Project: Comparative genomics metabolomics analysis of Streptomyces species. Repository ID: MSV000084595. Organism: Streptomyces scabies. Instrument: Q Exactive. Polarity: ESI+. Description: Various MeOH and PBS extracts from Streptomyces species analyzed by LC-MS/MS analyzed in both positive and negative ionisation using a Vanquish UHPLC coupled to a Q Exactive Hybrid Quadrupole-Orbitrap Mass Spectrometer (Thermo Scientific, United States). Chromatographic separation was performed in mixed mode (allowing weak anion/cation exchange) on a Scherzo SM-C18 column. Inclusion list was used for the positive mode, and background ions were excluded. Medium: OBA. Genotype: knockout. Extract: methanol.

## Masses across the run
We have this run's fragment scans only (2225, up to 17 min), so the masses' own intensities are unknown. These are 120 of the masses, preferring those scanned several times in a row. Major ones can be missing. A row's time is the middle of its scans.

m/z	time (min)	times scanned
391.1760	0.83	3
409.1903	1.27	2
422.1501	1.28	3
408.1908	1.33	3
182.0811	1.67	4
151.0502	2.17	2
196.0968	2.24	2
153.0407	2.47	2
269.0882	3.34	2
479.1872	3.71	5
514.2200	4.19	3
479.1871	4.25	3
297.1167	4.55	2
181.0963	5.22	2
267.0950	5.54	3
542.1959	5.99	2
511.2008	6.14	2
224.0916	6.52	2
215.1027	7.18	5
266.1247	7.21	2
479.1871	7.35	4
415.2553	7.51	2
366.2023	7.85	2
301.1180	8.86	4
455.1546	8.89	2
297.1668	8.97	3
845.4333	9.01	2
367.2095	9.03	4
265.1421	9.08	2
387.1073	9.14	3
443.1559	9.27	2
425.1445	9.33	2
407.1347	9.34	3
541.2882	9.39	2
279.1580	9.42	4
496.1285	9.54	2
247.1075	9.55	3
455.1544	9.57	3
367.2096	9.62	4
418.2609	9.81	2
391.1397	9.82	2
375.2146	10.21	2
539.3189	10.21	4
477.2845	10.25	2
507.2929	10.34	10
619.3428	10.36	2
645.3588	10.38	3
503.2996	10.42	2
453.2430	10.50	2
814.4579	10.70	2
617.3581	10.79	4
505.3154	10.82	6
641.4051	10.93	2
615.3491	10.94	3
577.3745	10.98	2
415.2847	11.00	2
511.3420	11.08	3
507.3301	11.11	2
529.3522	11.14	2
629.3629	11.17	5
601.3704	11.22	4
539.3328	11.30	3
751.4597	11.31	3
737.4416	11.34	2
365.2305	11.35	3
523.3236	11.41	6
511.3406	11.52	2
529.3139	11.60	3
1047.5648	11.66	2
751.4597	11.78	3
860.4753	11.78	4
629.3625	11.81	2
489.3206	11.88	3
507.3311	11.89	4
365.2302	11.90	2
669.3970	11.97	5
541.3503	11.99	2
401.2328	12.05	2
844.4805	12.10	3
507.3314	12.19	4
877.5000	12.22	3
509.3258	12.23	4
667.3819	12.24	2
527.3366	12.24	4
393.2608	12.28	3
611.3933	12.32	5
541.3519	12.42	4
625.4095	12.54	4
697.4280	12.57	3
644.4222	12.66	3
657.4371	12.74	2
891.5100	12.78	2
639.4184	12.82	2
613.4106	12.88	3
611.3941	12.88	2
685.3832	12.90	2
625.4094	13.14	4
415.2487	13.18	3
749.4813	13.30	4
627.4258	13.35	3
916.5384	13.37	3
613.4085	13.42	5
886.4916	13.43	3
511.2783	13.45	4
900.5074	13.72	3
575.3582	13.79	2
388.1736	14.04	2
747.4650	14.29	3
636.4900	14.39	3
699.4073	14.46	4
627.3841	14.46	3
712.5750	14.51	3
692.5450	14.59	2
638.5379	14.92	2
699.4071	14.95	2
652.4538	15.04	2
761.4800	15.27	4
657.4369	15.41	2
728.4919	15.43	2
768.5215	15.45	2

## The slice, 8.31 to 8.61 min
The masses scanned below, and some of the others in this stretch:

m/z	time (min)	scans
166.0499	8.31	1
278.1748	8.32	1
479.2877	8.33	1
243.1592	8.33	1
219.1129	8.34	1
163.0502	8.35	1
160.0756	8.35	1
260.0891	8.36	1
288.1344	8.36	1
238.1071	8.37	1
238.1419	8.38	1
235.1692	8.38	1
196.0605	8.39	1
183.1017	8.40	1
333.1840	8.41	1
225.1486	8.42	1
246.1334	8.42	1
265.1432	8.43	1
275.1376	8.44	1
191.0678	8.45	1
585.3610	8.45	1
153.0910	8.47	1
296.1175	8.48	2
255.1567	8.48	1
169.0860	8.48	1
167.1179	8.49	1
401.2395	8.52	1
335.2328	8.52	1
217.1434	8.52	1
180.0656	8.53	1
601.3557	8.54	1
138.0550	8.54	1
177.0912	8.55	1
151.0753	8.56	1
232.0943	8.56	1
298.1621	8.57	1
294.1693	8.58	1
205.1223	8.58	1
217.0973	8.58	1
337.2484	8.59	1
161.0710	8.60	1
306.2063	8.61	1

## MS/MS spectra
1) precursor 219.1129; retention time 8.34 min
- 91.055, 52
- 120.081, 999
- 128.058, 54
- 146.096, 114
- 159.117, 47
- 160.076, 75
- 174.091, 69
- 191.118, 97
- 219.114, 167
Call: C12H15N2O2+; most likely C12H14N2O2 as [M+H]+. No structure assigned. Class: Carboxylic acids and derivatives.
Ranked candidates for C12H14N2O2 [M+H]+:
- Cyclo(L-Phe-Ala), CC1NC(=O)C(Cc2ccccc2)NC1=O 0.11
- none of these 0.89
Peak formulas, by exact mass:
- 219.114 C12H15N2O2+ precursor
- 191.118 C11H15N2O+ (loss of CO)
- 174.091 C11H12NO+ (loss of CH3NO)
- 160.076 C10H10NO+ (loss of C2H5NO)
- 146.096 C10H12N+ (loss of C2H3NO2)
- 120.081 C8H10N+ (loss of C4H5NO2)
- 91.055 C7H7+

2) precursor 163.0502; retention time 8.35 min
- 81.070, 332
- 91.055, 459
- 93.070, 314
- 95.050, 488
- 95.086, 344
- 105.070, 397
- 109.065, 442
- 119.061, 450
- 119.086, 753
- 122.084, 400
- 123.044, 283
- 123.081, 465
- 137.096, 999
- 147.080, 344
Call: Ion formula probably C8H7N2O2+. A better scan would help confirm this. Some main peaks are unassigned, so the spectrum may be mixed.

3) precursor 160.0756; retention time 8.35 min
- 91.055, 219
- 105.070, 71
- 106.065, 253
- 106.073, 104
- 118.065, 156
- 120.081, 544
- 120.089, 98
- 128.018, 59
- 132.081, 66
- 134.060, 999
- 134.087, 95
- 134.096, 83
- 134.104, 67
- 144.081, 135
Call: Ion formula C10H10NO+; adduct and structure open.
Peak formulas, by exact mass:
- 134.060 C8H8NO+ (loss of C2H2)
- 132.081 C9H10N+ (loss of CO)
- 118.065 C8H8N+ (loss of C2H2O)
- 106.065 C7H8N+ (loss of C3H2O)
- 105.070 C8H9+ (loss of C2HNO)
- 91.055 C7H7+ (loss of C3H3NO)

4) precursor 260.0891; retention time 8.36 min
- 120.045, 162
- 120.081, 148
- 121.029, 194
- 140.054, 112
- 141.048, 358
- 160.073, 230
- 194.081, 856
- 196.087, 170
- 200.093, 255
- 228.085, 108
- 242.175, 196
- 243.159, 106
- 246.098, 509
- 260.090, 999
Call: C12H15NNaO4+; most likely C12H15NO4 as [M+Na]+. No structure assigned. A better scan would help confirm this.
Peak formulas, by exact mass:
- 260.090 C12H15NNaO4+ precursor
- 200.093 C9H14NO4+ (loss of C3HNa)
- 194.081 C10H12NO3+ (loss of C2H3NaO)
- 160.073 C8H11NNaO+
- 121.029 C7H5O2+
- 120.081 C8H10N+
- 120.045 C7H6NO+

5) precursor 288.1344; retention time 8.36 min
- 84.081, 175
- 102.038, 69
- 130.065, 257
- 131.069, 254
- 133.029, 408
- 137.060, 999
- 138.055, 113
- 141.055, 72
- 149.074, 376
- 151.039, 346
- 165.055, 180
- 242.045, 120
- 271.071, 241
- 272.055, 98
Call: Low-mass fragments fit 141.055 C7H9O3+, 138.055 C7H8NO2+, 130.065 C9H8N+, 84.081 C5H10N+. Commonly read as 130.065 (indole methylene), 84.081 (lysine or pipecolate immonium), though other structures fit. No confident formula. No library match.

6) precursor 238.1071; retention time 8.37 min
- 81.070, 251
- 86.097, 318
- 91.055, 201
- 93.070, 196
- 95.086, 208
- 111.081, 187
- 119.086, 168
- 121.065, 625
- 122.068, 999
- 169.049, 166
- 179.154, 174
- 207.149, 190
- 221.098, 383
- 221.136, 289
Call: Elutes with scan 4, and together they fit one molecule, C12H15NO4, as [M+Na]+ there and [M+H]+ here. That would make the ion C12H16NO4+.
Peak formulas, by exact mass:
- 169.049 C8H9O4+ (loss of C4H7N)
- 121.065 C8H9O+
- 119.086 C9H11+
- 111.081 C7H11O+
- 95.086 C7H11+
- 93.070 C7H9+
- 91.055 C7H7+
- 86.097 C5H12N+
- 81.070 C6H9+

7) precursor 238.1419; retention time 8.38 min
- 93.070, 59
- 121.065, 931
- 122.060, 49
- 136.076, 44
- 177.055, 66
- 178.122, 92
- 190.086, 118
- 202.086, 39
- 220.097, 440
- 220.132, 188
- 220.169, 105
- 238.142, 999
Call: Mass differences fit H2O to 220.132. No confident formula. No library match.

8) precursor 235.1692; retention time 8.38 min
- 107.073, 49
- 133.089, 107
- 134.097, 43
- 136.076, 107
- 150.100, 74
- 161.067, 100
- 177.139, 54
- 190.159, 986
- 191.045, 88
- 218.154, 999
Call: Ion formula probably C15H23O2+. Some main peaks are unassigned, so the spectrum may be mixed.

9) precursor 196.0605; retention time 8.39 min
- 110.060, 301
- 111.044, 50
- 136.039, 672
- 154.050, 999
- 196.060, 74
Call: Ion formula C9H10NO4+; adduct and structure open. Class: Benzene and substituted derivatives.
Peak formulas, by exact mass:
- 196.060 C9H10NO4+ precursor
- 154.050 C7H8NO3+ (loss of C2H2O)
- 136.039 C7H6NO2+ (loss of C2H4O2)
- 111.044 C6H7O2+ (loss of C3H3NO2)
- 110.060 C6H8NO+ (loss of C3H2O3)

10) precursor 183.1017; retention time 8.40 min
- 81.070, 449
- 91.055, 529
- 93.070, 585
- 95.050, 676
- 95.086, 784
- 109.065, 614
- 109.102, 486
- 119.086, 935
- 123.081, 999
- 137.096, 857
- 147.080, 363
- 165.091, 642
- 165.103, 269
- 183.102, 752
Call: Ion formula C10H15O3+; adduct and structure open.
Peak formulas, by exact mass:
- 183.102 C10H15O3+ precursor
- 165.091 C10H13O2+ (loss of H2O)
- 147.080 C10H11O+ (loss of 2 H2O)
- 137.096 C9H13O+ (loss of CH2O2)
- 123.081 C8H11O+ (loss of C2H4O2)
- 119.086 C9H11+ (loss of CH2O2 + H2O)
- 109.102 C8H13+ (loss of C2H2O3)
- 109.065 C7H9O+ (loss of C3H6O2)
- 95.086 C7H11+ (loss of C3H4O3)
- 95.050 C6H7O+ (loss of C4H8O2)
- 93.070 C7H9+ (loss of C3H6O3)
- 91.055 C7H7+ (loss of C3H8O3)
- 81.070 C6H9+

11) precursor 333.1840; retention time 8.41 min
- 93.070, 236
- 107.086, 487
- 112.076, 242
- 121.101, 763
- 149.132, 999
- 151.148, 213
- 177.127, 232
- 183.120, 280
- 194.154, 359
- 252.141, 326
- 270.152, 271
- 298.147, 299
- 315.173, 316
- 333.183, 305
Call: C15H29N2O4S+; most likely C15H28N2O4S as [M+H]+. No structure assigned. Class: Carboxylic acids and derivatives.
Peak formulas, by exact mass:
- 333.183 C15H29N2O4S+ precursor
- 315.173 C15H27N2O3S+ (loss of H2O)
- 298.147 C15H24NO3S+ (loss of H2O + NH3)
- 270.152 C14H24NO2S+ (loss of CH5NO2)
- 252.141 C14H22NOS+
- 194.154 C12H20NO+
- 183.120 C11H19S+
- 177.127 C12H17O+
- 151.148 C11H19+
- 149.132 C11H17+
- 121.101 C9H13+
- 112.076 C6H10NO+
- 107.086 C8H11+
- 93.070 C7H9+

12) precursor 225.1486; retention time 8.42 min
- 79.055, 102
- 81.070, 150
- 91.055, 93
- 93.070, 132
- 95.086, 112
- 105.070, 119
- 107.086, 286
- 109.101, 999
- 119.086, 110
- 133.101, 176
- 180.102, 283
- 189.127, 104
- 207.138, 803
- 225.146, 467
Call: C13H21O3+; most likely C13H20O3 as [M+H]+. No structure assigned.
Peak formulas, by exact mass:
- 207.138 C13H19O2+ (loss of H2O)
- 189.127 C13H17O+ (loss of 2 H2O)
- 133.101 C10H13+ (loss of C3H8O3)
- 119.086 C9H11+
- 109.101 C8H13+
- 107.086 C8H11+
- 105.070 C8H9+
- 95.086 C7H11+
- 93.070 C7H9+
- 91.055 C7H7+
- 81.070 C6H9+
- 79.055 C6H7+

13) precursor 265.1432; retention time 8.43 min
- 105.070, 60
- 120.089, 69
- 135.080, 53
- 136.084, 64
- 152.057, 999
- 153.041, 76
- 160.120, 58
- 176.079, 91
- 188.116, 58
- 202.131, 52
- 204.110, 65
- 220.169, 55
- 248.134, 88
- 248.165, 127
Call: Ion formula probably C15H21O4+. Some main peaks are unassigned, so the spectrum may be mixed.

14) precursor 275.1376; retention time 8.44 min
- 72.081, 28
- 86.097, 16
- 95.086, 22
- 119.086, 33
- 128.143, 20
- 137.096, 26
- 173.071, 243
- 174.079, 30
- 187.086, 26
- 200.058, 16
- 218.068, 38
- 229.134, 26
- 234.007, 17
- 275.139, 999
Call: Low-mass fragments fit 137.096 C9H13O+, 128.143 C8H18N+, 119.086 C9H11+, 95.086 C7H11+, 86.097 C5H12N+. No confident formula. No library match.

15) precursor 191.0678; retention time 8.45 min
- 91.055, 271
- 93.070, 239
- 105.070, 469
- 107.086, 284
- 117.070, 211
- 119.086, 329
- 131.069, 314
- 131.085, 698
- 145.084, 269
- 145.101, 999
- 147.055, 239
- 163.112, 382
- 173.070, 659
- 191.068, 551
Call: Low-mass fragments fit 147.055 C8H7N2O+, 119.086 C9H11+, 107.086 C8H11+, 105.070 C8H9+, 93.070 C7H9+, 91.055 C7H7+. Commonly read as 91.055 (benzyl or tropylium), though other structures fit. No confident formula. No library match.

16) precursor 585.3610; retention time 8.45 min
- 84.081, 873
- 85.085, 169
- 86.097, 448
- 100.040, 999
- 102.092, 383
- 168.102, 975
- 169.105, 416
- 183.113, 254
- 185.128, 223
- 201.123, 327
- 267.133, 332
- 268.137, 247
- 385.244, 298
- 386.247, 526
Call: C27H49N6O8+; most likely C27H48N6O8 as [M+H]+. No structure assigned. Class: Macrolactams.
Peak formulas, by exact mass:
- 385.244 C18H33N4O5+
- 267.133 C11H17N5O3+•
- 201.123 C9H17N2O3+
- 185.128 C9H17N2O2+
- 183.113 C9H15N2O2+
- 168.102 C9H14NO2+
- 102.092 C5H12NO+
- 100.040 C4H6NO2+
- 86.097 C5H12N+
- 84.081 C5H10N+

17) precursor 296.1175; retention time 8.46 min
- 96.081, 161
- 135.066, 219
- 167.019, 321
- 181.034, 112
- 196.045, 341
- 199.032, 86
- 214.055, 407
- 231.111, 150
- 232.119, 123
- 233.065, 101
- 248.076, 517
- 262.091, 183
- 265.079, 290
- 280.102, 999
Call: Ion formula probably C12H18N5O2S+. A better scan would help confirm this. Some main peaks are unassigned, so the spectrum may be mixed.

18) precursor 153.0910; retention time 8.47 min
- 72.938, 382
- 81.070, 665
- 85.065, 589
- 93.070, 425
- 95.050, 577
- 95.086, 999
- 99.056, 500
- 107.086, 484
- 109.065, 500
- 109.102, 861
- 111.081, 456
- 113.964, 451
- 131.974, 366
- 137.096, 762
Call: Mass differences fit C2H2O to 111.081, CO2 to 109.102, CH2O2 to 107.086, C2H4O2 to 93.070. Low-mass fragments fit 137.096 C9H13O+, 111.081 C7H11O+, 109.102 C8H13+, 109.065 C7H9O+, 107.086 C8H11+, 99.056 C4H7N2O+, 95.086 C7H11+, 95.050 C6H7O+, 93.070 C7H9+, 85.065 C5H9O+, 81.070 C6H9+. No confident formula. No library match.

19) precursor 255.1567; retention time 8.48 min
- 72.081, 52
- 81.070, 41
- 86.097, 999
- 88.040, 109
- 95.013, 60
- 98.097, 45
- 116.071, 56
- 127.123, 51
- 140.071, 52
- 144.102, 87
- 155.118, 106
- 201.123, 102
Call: Low-mass fragments fit 127.123 C7H15N2+, 86.097 C5H12N+. Commonly read as 86.097 (leucine or isoleucine immonium), though other structures fit. No confident formula. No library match.

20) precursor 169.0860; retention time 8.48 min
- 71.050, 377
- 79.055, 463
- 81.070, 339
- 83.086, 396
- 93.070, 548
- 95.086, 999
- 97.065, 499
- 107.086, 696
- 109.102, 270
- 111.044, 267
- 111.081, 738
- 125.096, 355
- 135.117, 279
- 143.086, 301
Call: Mass differences fit CO2 to 125.096, C2H2O3 to 95.086, C3H2O3 to 83.086. Low-mass fragments fit 125.096 C8H13O+, 111.081 C7H11O+, 111.044 C6H7O2+, 109.102 C8H13+, 107.086 C8H11+, 97.065 C6H9O+, 95.086 C7H11+, 93.070 C7H9+, 83.086 C6H11+, 81.070 C6H9+, 79.055 C6H7+. No confident formula. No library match.

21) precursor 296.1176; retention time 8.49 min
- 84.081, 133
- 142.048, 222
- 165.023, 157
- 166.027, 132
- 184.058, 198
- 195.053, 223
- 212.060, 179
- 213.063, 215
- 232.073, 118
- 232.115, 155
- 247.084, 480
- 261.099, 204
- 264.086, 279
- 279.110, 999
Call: Ion formula probably C12H18N5O2S+. A better scan would help confirm this. Some main peaks are unassigned, so the spectrum may be mixed.

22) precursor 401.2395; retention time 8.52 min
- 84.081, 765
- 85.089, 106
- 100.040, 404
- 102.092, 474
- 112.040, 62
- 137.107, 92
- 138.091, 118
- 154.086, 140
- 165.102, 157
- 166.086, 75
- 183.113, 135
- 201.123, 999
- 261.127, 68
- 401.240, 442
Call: [M+H]+ of Bisucaberin (C18H32N4O6); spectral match. O=C1CCC(=O)N(O)CCCCCNC(=O)CCC(=O)N(O)CCCCCN1. Compound class: Phenylpropanoids and polyketides > Macrolactams.
Peak formulas, by exact mass:
- 401.240 C18H33N4O6+ precursor
- 201.123 C9H17N2O3+
- 183.113 C9H15N2O2+
- 166.086 C9H12NO2+
- 165.102 C9H13N2O+
- 154.086 C8H12NO2+
- 138.091 C8H12NO+
- 137.107 C8H13N2+
- 112.040 C5H6NO2+
- 102.092 C5H12NO+
- 100.040 C4H6NO2+
- 84.081 C5H10N+

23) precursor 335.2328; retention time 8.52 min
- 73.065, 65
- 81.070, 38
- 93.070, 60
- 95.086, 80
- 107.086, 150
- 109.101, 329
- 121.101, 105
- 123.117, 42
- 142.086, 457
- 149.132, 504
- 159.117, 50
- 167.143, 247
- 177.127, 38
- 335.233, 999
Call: C19H31N2O3+; most likely C19H30N2O3 as [M+H]+. No structure assigned.
Peak formulas, by exact mass:
- 335.233 C19H31N2O3+ precursor
- 177.127 C12H17O+
- 167.143 C11H19O+
- 159.117 C12H15+
- 149.132 C11H17+
- 142.086 C7H12NO2+
- 123.117 C9H15+
- 121.101 C9H13+
- 109.101 C8H13+
- 107.086 C8H11+
- 95.086 C7H11+
- 93.070 C7H9+
- 81.070 C6H9+
- 73.065 C4H9O+

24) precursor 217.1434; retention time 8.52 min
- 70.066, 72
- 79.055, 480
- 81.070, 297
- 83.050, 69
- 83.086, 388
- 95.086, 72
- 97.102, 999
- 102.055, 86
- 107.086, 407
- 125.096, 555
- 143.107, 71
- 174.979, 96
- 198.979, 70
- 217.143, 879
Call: Tentatively the lipid MG 8:0;O (C11H22O5, [M+H-H2O]+).
Peak formulas, by exact mass:
- 217.143 C11H21O4+ precursor
- 143.107 C8H15O2+ (loss of C3H6O2)
- 125.096 C8H13O+ (loss of C3H8O3)
- 107.086 C8H11+
- 97.102 C7H13+
- 95.086 C7H11+
- 83.086 C6H11+
- 83.050 C5H7O+
- 81.070 C6H9+
- 79.055 C6H7+

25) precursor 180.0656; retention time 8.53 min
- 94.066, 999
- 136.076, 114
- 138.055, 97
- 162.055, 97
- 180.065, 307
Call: [M+H]+ of 4-Acetamidobenzoic acid (C9H9NO3); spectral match. CC(=O)Nc1ccc(C(=O)O)cc1. Compound class: Benzene and substituted derivatives.
Peak formulas, by exact mass:
- 180.065 C9H10NO3+ precursor
- 162.055 C9H8NO2+ (loss of H2O)
- 138.055 C7H8NO2+ (loss of C2H2O)
- 136.076 C8H10NO+ (loss of CO2)
- 94.066 C6H8N+ (loss of C3H2O3)

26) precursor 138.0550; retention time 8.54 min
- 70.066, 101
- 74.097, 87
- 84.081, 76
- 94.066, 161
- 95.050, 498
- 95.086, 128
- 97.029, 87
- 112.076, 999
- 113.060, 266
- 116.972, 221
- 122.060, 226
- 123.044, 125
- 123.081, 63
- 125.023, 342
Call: Ion formula C7H8NO2+; adduct and structure open. Possibly formed in the source. Some main peaks are unassigned, so the spectrum may be mixed.

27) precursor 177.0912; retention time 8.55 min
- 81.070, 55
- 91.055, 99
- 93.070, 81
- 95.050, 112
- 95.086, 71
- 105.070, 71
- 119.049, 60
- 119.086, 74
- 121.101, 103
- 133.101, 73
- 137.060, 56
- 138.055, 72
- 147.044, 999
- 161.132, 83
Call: Ion formula C11H13O2+; adduct and structure open.
Ranked candidates for C11H14O3 [M+H-H2O]+:
- Methoxyeugenol, C=CCc1cc(OC)c(O)c(OC)c1 0.15
- none of these 0.85
Peak formulas, by exact mass:
- 147.044 C9H7O2+ (loss of C2H6)
- 137.060 C8H9O2+ (loss of C3H4)
- 133.101 C10H13+ (loss of CO2)
- 121.101 C9H13+ (loss of C2O2)
- 119.086 C9H11+ (loss of C2H2O2)
- 119.049 C8H7O+ (loss of C3H6O)
- 105.070 C8H9+ (loss of C3H4O2)
- 95.086 C7H11+ (loss of C4H2O2)
- 95.050 C6H7O+ (loss of C5H6O)
- 93.070 C7H9+ (loss of C4H4O2)
- 91.055 C7H7+ (loss of C4H6O2)
- 81.070 C6H9+ (loss of C5H4O2)

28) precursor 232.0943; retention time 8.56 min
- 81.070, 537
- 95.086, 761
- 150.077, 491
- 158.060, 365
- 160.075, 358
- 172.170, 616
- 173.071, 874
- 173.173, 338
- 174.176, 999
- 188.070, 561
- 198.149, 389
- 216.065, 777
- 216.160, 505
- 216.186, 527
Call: Ion formula probably C11H15NNaO3+. This ion alone may not settle the call. Some main peaks are unassigned, so the spectrum may be mixed.

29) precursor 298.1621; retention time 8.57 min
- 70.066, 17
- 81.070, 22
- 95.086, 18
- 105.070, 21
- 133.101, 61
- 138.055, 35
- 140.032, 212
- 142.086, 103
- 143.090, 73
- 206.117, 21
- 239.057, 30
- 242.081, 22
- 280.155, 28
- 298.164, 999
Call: Ion formula probably C13H25NNaO5+. This ion alone may not settle the call.
Peak formulas, by exact mass:
- 298.164 C13H25NNaO5+ precursor
- 206.117 C12H16NO2+
- 142.086 C7H12NO2+
- 140.032 C4H7NNaO3+
- 138.055 C7H8NO2+
- 133.101 C10H13+
- 105.070 C8H9+
- 95.086 C7H11+
- 81.070 C6H9+
- 70.066 C4H8N+

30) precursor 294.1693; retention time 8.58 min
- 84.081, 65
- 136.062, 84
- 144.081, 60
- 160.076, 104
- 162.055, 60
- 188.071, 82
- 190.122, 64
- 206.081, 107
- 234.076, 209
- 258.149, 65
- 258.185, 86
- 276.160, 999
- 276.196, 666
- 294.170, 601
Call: Ion formula probably C16H24NO4+.
Peak formulas, by exact mass:
- 294.170 C16H24NO4+ precursor
- 276.160 C16H22NO3+ (loss of H2O)
- 258.149 C16H20NO2+ (loss of 2 H2O)
- 206.081 C11H12NO3+ (loss of C5H12O)
- 190.122 C12H16NO+
- 162.055 C9H8NO2+
- 160.076 C10H10NO+
- 144.081 C10H10N+
- 84.081 C5H10N+

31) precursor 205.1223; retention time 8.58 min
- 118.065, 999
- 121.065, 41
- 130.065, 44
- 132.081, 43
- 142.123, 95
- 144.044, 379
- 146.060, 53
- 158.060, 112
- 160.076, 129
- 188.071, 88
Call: Low-mass fragments fit 160.076 C10H10NO+, 146.060 C9H8NO+, 142.123 C8H16NO+. No confident formula. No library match.

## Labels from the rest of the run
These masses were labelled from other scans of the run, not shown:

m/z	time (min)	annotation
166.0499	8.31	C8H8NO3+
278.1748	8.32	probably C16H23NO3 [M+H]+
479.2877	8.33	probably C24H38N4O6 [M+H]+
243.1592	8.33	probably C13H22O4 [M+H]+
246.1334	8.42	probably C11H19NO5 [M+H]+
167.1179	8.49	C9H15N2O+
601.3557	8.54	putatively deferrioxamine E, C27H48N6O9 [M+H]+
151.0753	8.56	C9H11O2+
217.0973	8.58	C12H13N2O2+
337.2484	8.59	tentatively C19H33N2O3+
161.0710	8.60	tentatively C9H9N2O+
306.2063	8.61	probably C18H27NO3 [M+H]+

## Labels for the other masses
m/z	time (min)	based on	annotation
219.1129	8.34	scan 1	probably C12H14N2O2 [M+H]+
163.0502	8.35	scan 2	tentatively C8H7N2O2+ (the spectrum may be mixed)
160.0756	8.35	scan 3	C10H10NO+
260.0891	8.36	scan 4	probably C12H15NO4 [M+Na]+
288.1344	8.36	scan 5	unassigned
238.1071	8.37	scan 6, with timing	probably [M+H]+ of the molecule that gives 260.0891 (C12H15NO4)
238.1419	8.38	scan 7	unassigned
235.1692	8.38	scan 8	tentatively C15H23O2+ (the spectrum may be mixed)
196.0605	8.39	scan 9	C9H10NO4+
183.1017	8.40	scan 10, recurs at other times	C10H15O3+ (perhaps background, or a peak's tail)
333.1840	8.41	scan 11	probably C15H28N2O4S [M+H]+
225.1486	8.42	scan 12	probably C13H20O3 [M+H]+
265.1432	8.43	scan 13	tentatively C15H21O4+ (the spectrum may be mixed)
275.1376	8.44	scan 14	unassigned
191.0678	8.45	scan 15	unassigned
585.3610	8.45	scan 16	probably C27H48N6O8 [M+H]+
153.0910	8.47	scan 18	unassigned
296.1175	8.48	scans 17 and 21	tentatively C12H18N5O2S+ (the spectrum may be mixed)
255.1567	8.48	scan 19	unassigned
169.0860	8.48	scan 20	unassigned
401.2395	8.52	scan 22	putatively Bisucaberin, C18H32N4O6 [M+H]+
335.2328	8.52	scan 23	probably C19H30N2O3 [M+H]+
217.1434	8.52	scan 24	tentatively MG 8:0;O, C11H22O5 [M+H-H2O]+
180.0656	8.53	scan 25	putatively 4-Acetamidobenzoic acid, C9H9NO3 [M+H]+
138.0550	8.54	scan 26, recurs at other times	probably C7H8NO2+ (the spectrum may be mixed) (perhaps background, or a peak's tail)
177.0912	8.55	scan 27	C11H13O2+
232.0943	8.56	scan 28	tentatively C11H15NNaO3+ (the spectrum may be mixed)
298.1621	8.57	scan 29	tentatively C13H25NNaO5+
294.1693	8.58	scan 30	tentatively C16H24NO4+
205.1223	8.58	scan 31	unassigned

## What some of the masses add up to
- At 8.36 min, 2 masses probably come from one molecule, C12H15NO4: 260.0891 [M+Na]+ and 238.1071 [M+H]+.